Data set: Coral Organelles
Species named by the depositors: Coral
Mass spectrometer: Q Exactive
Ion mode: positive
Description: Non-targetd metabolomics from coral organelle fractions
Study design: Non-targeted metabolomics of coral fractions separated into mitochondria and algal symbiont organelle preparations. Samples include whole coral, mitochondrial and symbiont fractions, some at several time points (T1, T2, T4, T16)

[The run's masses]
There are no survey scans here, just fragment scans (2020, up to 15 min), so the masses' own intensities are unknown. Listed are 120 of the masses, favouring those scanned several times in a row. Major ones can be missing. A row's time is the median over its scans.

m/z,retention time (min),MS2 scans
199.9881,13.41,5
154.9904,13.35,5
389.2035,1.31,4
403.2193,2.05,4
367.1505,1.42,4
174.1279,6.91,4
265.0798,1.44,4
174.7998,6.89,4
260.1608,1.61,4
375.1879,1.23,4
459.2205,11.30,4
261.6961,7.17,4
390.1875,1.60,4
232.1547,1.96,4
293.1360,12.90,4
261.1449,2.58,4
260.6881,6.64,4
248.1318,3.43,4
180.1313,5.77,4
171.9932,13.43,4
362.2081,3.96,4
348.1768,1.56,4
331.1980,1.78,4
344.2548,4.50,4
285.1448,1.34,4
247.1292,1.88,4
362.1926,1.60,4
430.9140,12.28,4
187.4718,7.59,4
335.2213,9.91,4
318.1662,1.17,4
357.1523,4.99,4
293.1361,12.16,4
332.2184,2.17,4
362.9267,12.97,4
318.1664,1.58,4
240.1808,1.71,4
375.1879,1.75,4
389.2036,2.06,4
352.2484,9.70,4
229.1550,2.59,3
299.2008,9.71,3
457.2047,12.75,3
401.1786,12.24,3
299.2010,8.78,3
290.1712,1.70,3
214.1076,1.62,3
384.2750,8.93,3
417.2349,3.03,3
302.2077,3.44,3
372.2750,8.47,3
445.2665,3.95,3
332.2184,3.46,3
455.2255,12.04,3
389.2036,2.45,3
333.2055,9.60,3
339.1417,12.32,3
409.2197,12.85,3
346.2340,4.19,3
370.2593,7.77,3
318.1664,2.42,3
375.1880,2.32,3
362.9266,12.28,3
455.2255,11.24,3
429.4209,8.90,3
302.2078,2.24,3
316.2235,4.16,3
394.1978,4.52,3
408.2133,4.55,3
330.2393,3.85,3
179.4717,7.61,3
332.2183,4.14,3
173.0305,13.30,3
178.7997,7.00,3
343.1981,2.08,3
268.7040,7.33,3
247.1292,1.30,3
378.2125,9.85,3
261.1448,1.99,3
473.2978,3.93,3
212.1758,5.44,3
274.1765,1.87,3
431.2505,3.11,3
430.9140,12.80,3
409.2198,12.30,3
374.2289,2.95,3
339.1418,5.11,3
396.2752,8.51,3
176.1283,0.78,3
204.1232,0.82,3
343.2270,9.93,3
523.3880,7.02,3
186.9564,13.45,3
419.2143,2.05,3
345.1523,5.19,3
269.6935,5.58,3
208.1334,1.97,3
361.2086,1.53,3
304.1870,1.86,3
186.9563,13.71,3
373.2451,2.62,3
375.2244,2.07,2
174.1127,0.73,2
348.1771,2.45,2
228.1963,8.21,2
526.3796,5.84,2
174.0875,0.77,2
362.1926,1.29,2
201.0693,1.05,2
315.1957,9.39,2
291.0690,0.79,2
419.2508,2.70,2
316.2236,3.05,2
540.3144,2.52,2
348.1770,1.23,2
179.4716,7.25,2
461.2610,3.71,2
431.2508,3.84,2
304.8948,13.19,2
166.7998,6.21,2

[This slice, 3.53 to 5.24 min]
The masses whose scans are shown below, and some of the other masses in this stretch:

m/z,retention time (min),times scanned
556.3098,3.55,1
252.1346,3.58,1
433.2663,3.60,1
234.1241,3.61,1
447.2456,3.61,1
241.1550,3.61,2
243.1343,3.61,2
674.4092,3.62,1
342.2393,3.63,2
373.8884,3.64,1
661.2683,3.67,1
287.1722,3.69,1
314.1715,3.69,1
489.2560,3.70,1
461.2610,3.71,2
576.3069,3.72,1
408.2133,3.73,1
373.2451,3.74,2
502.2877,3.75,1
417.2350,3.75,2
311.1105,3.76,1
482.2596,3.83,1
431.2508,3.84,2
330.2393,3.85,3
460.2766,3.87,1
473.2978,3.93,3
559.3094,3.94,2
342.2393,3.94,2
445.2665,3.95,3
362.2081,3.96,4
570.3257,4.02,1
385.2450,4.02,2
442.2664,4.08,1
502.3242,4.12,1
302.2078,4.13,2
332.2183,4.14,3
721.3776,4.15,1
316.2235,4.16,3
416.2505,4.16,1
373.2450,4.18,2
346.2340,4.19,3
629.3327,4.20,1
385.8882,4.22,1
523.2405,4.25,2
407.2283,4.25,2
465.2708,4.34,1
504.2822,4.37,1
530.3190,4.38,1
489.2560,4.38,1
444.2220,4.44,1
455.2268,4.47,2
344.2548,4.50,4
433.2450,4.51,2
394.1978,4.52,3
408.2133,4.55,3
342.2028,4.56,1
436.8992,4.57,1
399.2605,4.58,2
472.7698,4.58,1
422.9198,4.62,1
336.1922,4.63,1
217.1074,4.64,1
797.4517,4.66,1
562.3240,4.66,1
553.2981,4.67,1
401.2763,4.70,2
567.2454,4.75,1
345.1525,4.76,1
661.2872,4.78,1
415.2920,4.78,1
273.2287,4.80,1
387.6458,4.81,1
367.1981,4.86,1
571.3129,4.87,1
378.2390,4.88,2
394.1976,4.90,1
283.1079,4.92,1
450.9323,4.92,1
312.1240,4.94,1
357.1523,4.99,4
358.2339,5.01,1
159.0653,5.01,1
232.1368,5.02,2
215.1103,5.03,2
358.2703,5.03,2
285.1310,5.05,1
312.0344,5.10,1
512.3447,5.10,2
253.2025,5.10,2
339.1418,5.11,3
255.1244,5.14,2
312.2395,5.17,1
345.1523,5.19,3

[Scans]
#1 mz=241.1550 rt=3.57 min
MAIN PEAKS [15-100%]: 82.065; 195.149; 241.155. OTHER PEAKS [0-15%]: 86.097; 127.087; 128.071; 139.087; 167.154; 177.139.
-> Ion C12H21N2O3+, likely [M+H]+ of C12H20N2O3; structure open.
Ranked candidates for C12H20N2O3 [M+H]+:
  CCC(C)C(NC(=O)C1=NCCCC1)C(=O)O (in silico), p=0.13
  CC(C)CC(NC(=O)C1=NCCCC1)C(=O)O (in silico), p=0.05
  CCC(C)C(NC(=O)C(C)=C1CNC1)C(=O)O, p=0.03
  not listed, p=0.79

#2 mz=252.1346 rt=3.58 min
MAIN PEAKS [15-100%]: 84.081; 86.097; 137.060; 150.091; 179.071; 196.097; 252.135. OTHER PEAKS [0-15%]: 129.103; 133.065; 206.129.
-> Ion formula probably C12H18N3O3+.

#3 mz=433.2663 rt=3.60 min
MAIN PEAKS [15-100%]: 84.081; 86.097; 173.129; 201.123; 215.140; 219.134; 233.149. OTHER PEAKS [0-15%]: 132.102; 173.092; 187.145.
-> Ion C19H37N4O7+, likely [M+H]+ of C19H36N4O7; structure open.

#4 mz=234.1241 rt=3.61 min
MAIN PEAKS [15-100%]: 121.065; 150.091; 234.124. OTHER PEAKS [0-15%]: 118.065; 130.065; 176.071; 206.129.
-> Ion C12H16N3O2+, likely [M+H]+ of C12H15N3O2; structure open.

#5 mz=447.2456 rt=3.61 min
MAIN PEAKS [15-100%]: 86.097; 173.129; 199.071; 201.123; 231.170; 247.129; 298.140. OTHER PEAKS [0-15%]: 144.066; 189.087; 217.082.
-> Ion C19H35N4O8+, likely [M+H]+ of C19H34N4O8; structure open.

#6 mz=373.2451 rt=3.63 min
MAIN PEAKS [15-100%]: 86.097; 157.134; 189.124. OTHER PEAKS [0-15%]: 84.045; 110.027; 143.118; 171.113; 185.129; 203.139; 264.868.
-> Ion C17H33N4O5+, likely [M+H]+ of C17H32N4O5; structure open. Class: Polypeptides.

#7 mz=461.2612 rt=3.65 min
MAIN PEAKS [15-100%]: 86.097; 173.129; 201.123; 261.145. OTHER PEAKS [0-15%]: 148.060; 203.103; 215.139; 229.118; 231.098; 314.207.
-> Ion C20H37N4O8+, likely [M+H]+ of C20H36N4O8; structure open.

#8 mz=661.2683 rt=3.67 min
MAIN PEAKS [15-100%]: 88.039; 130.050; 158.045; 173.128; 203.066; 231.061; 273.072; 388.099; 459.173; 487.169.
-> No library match. No formula scored well. Fragments with one fitting formula: 173.128 C8H17N2O2+, 158.045 C6H8NO4+, 130.050 C5H8NO3+, 88.039 C3H6NO2+.

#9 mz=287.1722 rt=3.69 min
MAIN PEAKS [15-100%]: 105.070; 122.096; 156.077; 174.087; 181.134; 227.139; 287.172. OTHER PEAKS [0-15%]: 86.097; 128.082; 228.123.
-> Ion C12H23N4O4+, likely [M+H]+ of C12H22N4O4; structure open. Class: Carboxylic acids and derivatives.

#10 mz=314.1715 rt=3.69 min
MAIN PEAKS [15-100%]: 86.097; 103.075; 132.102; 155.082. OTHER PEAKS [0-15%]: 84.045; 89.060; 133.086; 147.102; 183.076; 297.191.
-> Ion C14H24N3O5+, likely [M+H]+ of C14H23N3O5; structure open.
Ranked candidates for C14H23N3O5 [M+H]+:
  CCC(C)C(NC(=O)C(C)NC(=O)C1CCC(=O)N1)C(=O)O (in silico), p=0.08
  CC(C)CC(NC(=O)C(C)NC(=O)C1CCC(=O)N1)C(=O)O (in silico), p=0.03
  not listed, p=0.89

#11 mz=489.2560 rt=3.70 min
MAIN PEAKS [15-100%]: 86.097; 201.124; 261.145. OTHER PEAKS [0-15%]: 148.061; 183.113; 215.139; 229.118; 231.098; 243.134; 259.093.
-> Ion C21H37N4O9+, likely [M+H]+ of C21H36N4O9; structure open. Class: Polypeptides.

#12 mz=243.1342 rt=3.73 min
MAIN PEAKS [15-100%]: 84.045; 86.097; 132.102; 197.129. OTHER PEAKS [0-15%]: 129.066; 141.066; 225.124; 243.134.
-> Ion formula C11H19N2O4+; adduct and structure open. Class: Carboxylic acids and derivatives.

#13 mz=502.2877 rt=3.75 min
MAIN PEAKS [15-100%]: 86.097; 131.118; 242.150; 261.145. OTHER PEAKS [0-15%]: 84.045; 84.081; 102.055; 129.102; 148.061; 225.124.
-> Ion C22H40N5O8+, likely [M+H]+ of C22H39N5O8; structure open.

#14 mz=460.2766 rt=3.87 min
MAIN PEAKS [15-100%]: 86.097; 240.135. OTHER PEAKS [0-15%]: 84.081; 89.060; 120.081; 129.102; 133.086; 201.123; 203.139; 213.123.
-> Ion C20H38N5O7+, likely [M+H]+ of C20H37N5O7; structure open. This scan alone may not settle the call.

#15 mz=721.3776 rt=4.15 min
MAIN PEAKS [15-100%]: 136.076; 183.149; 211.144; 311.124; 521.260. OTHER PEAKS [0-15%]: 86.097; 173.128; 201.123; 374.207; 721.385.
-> Ion formula probably C34H53N6O11+.

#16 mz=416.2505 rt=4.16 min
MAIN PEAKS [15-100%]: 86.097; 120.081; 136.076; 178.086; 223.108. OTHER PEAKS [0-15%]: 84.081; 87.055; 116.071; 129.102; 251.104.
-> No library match. Tentative formulas, best first: C18H34N5O6+, score 0.31. Fragments with one fitting formula: 136.076 C8H10NO+, 120.081 C8H10N+, 116.071 C5H10NO2+, 86.097 C5H12N+, 84.081 C5H10N+. Commonly read as 136.076 (tyrosine immonium), 120.081 (phenylalanine immonium), 86.097 (leucine or isoleucine immonium), though other structures fit.

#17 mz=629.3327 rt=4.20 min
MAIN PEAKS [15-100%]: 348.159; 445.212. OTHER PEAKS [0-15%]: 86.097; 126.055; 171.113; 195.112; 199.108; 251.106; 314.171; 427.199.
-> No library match. No formula scored well. Fragments with one fitting formula: 171.113 C8H15N2O2+, 126.055 C6H8NO2+, 86.097 C5H12N+.

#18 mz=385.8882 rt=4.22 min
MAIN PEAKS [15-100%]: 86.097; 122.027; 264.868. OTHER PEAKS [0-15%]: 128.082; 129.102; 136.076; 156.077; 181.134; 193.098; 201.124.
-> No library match. No formula scored well. Fragments with one fitting formula: 156.077 C6H10N3O2+, 136.076 C8H10NO+, 129.102 C6H13N2O+, 128.082 C5H10N3O+, 86.097 C5H12N+. Commonly read as 86.097 (leucine or isoleucine immonium), though other structures fit.

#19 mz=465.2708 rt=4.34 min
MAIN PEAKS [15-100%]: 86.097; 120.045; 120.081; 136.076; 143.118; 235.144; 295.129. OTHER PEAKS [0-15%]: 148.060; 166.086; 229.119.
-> Ion formula probably C23H37N4O6+.
Ranked candidates for C23H36N4O6 [M+H]+:
  CC(C)CC(NC(=O)C(NC(=O)C(N)Cc1ccccc1)C(C)C)C(=O)NC(CO)C(=O)O, p=0.10
  not listed, p=0.90

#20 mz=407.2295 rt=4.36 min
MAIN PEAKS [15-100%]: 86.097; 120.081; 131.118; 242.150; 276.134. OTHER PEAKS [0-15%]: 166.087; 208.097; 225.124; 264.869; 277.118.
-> [M+H]+ of C20H30N4O5; a weak lead is Leu-Gln-Phe, CC(C)CC(N)C(=O)NC(CCC(N)=O)C(=O)NC(Cc1ccccc1)C(=O)O or something close to it. Class: Polypeptides.

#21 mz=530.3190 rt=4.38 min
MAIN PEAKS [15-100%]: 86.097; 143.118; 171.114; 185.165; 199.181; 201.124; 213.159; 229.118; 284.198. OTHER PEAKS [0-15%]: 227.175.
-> Ion formula probably C24H44N5O8+.

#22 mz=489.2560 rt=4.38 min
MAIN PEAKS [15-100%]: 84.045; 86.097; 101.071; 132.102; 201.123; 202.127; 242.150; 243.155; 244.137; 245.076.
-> Ion formula probably C21H37N4O9+. This spectrum alone may not be enough to confirm it.

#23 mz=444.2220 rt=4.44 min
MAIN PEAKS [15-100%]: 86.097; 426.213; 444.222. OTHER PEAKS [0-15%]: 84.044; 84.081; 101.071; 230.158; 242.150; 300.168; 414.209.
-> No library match. Tentative formulas, best first: C20H31N5NaO5+, score 0.11. Fragments with one fitting formula: 101.071 C4H9N2O+, 86.097 C5H12N+, 84.081 C5H10N+, 84.044 C4H6NO+. Commonly read as 86.097 (leucine or isoleucine immonium), 84.081 (lysine or pipecolate immonium), though other structures fit.

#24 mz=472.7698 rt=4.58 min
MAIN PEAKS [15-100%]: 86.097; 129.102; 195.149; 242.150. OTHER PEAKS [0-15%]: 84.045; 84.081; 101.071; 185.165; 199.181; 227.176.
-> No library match. No formula scored well. Fragments with one fitting formula: 129.102 C6H13N2O+, 101.071 C4H9N2O+, 86.097 C5H12N+, 84.081 C5H10N+, 84.045 C4H6NO+. Commonly read as 86.097 (leucine or isoleucine immonium), though other structures fit.

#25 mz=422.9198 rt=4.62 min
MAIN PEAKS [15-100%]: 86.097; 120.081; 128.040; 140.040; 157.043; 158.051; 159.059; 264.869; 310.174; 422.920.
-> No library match. No formula scored well. Fragments with one fitting formula: 120.081 C8H10N+, 86.097 C5H12N+. Commonly read as 120.081 (phenylalanine immonium), 86.097 (leucine or isoleucine immonium), though other structures fit.

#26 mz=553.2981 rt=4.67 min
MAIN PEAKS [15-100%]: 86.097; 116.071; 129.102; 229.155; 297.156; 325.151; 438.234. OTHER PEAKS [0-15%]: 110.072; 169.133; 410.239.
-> Ion C25H41N6O8+, likely [M+H]+ of C25H40N6O8; structure open. Class: Polypeptides.
Ranked candidates for C25H40N6O8 [M+H]+:
  CC(C)CC(NC(=O)C(NC(=O)CNC(=O)CNC(=O)C1CCC(=O)N1)C(C)C)C(=O)N1CCCC1C(=O)O (in silico), p=0.07
  CCC(C)C(NC(=O)C(NC(=O)CNC(=O)CNC(=O)C1CCC(=O)N1)C(C)C)C(=O)N1CCCC1C(=O)O (in silico), p=0.05
  not listed, p=0.88

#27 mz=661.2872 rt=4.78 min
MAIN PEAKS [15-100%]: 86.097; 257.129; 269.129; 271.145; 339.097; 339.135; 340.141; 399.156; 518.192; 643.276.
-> Ion formula probably C35H41N4O9+. This spectrum alone may not be enough to confirm it.

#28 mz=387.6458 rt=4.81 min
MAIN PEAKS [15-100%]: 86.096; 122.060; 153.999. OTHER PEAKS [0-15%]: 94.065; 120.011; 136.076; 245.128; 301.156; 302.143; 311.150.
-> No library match. No formula scored well. Fragments with one fitting formula: 136.076 C8H10NO+, 122.060 C7H8NO+, 94.065 C6H8N+, 86.096 C5H12N+. Commonly read as 86.096 (leucine or isoleucine immonium), though other structures fit.

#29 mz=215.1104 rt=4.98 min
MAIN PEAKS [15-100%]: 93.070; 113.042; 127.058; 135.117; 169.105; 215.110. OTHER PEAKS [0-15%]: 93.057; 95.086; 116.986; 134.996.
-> Ion C11H19O2S+, likely [M+H]+ of C11H18O2S; structure open.

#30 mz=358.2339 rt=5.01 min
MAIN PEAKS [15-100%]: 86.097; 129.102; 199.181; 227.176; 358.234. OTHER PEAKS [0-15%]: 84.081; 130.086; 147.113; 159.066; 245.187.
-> Ion C17H32N3O5+, likely [M+H]+ of C17H31N3O5; structure open.

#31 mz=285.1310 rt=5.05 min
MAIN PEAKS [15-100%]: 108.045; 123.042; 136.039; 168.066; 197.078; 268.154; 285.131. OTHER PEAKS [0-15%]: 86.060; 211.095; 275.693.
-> Ion formula probably C12H22NaO6+. This scan alone may not settle the call. Much of the strong signal is not assigned to this ion.

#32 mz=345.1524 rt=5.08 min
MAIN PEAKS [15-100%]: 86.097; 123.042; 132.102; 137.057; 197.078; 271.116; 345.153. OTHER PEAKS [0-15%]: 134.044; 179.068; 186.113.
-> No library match. No formula scored well. Fragments with one fitting formula: 132.102 C6H14NO2+, 86.097 C5H12N+. Commonly read as 86.097 (leucine or isoleucine immonium), though other structures fit.

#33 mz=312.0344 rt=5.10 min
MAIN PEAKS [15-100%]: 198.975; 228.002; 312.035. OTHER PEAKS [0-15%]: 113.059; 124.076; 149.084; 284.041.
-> Ion C12H15BrN3O2+, likely [M+H]+ of C12H14BrN3O2; structure open.

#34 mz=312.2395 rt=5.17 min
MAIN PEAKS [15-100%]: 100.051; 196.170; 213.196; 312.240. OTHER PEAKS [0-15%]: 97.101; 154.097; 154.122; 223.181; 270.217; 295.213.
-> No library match. Tentative formulas, best first: C15H30N5O2+, score 0.83. Top candidate: [M+H]+ of C15H29N5O2. Fragments with one fitting formula: 100.051 C3H6N3O+.

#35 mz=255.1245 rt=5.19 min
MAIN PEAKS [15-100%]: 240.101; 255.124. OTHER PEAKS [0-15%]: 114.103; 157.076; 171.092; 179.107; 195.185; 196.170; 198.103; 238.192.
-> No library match. No formula scored well. Fragments with one fitting formula: 157.076 C10H9N2+, 114.103 C5H12N3+.

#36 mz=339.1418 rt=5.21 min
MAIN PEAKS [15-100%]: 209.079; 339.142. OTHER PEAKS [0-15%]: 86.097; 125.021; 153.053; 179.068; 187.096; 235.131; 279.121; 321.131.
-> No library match. No formula scored well. Losses from the precursor: H2O to 321.131, C2H4O2 to 279.121. Fragments with one fitting formula: 86.097 C5H12N+.

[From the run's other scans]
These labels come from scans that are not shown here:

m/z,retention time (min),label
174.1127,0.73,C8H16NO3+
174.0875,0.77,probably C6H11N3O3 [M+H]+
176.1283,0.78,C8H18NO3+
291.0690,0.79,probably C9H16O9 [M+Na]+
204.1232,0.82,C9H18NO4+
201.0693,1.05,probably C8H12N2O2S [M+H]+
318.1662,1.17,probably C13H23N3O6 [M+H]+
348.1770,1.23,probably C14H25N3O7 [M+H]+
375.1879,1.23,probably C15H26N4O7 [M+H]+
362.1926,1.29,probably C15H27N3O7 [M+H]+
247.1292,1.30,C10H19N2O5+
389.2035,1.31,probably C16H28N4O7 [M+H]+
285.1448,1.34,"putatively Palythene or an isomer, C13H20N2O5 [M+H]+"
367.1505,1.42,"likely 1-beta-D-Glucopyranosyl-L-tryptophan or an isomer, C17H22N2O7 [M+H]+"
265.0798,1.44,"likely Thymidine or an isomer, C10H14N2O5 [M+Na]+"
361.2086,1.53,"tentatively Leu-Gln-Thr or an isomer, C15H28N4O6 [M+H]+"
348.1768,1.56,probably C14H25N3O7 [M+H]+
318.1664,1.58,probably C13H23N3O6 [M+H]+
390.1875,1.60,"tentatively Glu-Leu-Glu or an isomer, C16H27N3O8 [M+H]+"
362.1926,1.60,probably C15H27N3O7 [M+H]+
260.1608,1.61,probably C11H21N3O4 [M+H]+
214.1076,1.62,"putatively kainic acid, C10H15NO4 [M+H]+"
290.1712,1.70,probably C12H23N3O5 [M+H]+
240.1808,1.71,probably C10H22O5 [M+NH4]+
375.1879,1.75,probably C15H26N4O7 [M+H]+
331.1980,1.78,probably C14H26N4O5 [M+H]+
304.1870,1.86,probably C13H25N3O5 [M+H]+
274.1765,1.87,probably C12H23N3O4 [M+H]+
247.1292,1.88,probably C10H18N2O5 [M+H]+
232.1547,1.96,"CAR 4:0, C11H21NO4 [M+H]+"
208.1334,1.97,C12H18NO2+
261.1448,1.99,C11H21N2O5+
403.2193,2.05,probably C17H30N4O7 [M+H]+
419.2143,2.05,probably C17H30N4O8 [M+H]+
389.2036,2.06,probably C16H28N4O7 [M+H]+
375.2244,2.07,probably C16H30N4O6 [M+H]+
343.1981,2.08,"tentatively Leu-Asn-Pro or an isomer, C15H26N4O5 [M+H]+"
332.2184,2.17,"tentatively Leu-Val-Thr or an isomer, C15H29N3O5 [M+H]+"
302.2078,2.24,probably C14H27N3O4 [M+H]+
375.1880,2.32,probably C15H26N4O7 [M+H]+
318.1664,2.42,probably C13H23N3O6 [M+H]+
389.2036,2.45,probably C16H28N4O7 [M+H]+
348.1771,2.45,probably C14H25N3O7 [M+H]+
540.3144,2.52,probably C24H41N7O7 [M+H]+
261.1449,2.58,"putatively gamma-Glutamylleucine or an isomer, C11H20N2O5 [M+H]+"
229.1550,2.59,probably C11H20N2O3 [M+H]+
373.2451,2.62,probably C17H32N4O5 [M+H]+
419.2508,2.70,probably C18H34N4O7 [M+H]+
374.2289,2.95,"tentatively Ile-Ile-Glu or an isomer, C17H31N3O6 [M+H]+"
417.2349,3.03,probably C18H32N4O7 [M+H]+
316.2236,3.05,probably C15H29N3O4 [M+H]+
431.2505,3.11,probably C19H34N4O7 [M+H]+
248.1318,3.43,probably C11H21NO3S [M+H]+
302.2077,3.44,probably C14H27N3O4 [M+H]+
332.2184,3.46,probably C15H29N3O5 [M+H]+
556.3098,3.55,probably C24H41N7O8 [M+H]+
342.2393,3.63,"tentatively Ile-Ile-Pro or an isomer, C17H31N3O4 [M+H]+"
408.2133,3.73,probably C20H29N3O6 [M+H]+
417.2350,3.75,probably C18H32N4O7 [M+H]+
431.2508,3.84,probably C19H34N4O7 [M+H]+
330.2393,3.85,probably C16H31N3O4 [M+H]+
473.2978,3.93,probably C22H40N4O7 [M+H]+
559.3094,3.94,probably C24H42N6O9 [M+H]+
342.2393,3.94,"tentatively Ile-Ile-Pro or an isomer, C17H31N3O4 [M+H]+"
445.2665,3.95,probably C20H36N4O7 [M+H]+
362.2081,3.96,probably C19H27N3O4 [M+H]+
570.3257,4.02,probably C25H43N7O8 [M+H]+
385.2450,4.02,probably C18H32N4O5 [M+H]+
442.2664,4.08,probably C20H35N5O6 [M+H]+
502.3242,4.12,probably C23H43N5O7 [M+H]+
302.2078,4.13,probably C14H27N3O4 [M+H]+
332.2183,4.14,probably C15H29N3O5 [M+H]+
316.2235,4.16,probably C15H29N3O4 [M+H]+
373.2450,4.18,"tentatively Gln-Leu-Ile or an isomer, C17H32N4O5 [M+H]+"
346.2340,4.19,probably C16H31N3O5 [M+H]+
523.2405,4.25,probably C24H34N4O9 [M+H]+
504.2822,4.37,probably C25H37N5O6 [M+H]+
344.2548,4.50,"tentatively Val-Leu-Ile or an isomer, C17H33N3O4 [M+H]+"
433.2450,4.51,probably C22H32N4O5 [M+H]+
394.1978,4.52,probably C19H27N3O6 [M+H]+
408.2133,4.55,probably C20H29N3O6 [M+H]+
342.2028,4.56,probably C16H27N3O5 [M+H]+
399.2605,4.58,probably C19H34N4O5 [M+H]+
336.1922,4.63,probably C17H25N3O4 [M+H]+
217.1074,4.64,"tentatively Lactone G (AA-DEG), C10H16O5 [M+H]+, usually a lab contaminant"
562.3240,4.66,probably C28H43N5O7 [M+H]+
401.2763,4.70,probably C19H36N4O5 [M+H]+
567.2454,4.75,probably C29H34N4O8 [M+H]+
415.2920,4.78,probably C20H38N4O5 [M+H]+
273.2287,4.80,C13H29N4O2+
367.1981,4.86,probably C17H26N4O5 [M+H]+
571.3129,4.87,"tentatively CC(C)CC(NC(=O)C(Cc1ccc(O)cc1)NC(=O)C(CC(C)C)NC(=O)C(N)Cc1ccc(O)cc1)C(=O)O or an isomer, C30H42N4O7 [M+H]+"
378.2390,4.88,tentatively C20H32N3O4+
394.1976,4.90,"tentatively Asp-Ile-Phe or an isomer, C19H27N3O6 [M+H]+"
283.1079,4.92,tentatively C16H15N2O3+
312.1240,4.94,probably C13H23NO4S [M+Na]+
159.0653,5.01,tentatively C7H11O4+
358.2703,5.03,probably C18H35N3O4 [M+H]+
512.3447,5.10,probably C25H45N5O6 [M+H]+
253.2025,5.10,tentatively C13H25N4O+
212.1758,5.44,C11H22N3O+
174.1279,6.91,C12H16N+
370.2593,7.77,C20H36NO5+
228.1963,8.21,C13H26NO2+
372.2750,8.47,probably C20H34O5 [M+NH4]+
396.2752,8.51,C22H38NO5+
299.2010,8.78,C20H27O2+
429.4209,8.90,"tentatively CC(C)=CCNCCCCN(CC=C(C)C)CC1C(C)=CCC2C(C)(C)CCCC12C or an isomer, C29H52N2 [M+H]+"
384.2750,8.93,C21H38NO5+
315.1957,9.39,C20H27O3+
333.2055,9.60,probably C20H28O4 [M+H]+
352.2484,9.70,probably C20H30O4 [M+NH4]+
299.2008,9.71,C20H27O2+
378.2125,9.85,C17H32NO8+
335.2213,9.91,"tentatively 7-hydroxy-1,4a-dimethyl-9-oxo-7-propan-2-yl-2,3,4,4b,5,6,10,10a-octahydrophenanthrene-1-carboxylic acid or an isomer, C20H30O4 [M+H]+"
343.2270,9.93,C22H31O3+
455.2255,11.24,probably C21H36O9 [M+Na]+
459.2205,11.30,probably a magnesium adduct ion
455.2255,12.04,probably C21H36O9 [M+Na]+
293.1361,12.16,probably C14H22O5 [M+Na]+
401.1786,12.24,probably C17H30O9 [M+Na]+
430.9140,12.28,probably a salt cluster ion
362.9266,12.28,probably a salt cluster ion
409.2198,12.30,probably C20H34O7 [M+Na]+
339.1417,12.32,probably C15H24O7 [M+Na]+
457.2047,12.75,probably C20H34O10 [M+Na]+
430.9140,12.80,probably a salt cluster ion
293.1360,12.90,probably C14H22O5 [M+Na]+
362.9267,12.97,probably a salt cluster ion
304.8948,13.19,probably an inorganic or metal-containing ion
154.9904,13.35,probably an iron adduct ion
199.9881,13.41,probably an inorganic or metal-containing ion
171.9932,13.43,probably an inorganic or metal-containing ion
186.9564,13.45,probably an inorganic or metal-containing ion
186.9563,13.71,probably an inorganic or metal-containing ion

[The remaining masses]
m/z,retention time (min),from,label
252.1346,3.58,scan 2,tentatively C12H18N3O3+
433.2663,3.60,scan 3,probably C19H36N4O7 [M+H]+
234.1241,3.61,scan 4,probably C12H15N3O2 [M+H]+
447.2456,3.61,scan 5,probably C19H34N4O8 [M+H]+
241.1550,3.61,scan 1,probably C12H20N2O3 [M+H]+
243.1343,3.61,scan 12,C11H19N2O4+
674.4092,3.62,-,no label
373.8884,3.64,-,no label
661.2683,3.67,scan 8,no label
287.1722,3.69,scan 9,probably C12H22N4O4 [M+H]+
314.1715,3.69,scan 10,probably C14H23N3O5 [M+H]+
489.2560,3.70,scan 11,probably C21H36N4O9 [M+H]+
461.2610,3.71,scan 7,probably C20H36N4O8 [M+H]+
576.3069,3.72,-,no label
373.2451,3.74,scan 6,probably C17H32N4O5 [M+H]+
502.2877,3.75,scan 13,probably C22H39N5O8 [M+H]+
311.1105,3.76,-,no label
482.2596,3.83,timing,probably [M+Na]+ of the molecule that gives 460.2766 (C20H37N5O7)
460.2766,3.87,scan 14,probably C20H37N5O7 [M+H]+
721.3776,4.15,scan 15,tentatively C34H53N6O11+
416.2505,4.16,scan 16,no label
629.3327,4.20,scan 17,no label
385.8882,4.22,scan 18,no label
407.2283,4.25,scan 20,"tentatively Leu-Gln-Phe or an isomer, C20H30N4O5 [M+H]+"
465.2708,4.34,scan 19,tentatively C23H37N4O6+
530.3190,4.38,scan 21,tentatively C24H44N5O8+
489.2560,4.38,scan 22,tentatively C21H37N4O9+
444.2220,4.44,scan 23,no label
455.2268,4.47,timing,probably [M+Na]+ of the molecule that gives 433.2450 (C22H32N4O5)
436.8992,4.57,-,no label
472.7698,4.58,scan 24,no label
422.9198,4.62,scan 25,no label
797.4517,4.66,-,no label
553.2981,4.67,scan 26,probably C25H40N6O8 [M+H]+
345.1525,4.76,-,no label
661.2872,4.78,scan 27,tentatively C35H41N4O9+
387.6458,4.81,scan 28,no label
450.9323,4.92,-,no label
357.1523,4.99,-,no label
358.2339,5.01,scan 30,probably C17H31N3O5 [M+H]+
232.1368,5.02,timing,probably [M+NH4]+ of the molecule that gives 215.1103 (C11H18O2S)
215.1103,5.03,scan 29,probably C11H18O2S [M+H]+
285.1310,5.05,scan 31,tentatively C12H22NaO6+ (the spectrum may be mixed)
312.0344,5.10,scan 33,probably C12H14BrN3O2 [M+H]+
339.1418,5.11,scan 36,no label
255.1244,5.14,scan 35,no label
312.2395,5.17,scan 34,no label
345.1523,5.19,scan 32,no label
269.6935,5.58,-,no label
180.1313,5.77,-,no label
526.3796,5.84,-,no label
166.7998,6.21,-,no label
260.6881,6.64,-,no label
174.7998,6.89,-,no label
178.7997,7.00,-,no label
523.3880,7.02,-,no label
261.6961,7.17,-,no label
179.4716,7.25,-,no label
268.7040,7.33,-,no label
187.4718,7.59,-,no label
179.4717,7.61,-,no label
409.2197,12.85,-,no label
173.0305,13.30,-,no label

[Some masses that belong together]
- At 3.87 min, 2 masses probably come from one molecule, C20H37N5O7: 460.2766 [M+H]+ and 482.2596 [M+Na]+.
- At 4.51 min, 2 masses probably come from one molecule, C22H32N4O5: 433.2450 [M+H]+ and 455.2268 [M+Na]+.
- At 5.03 min, 2 masses probably come from one molecule, C11H18O2S: 215.1103 [M+H]+ and 232.1368 [M+NH4]+.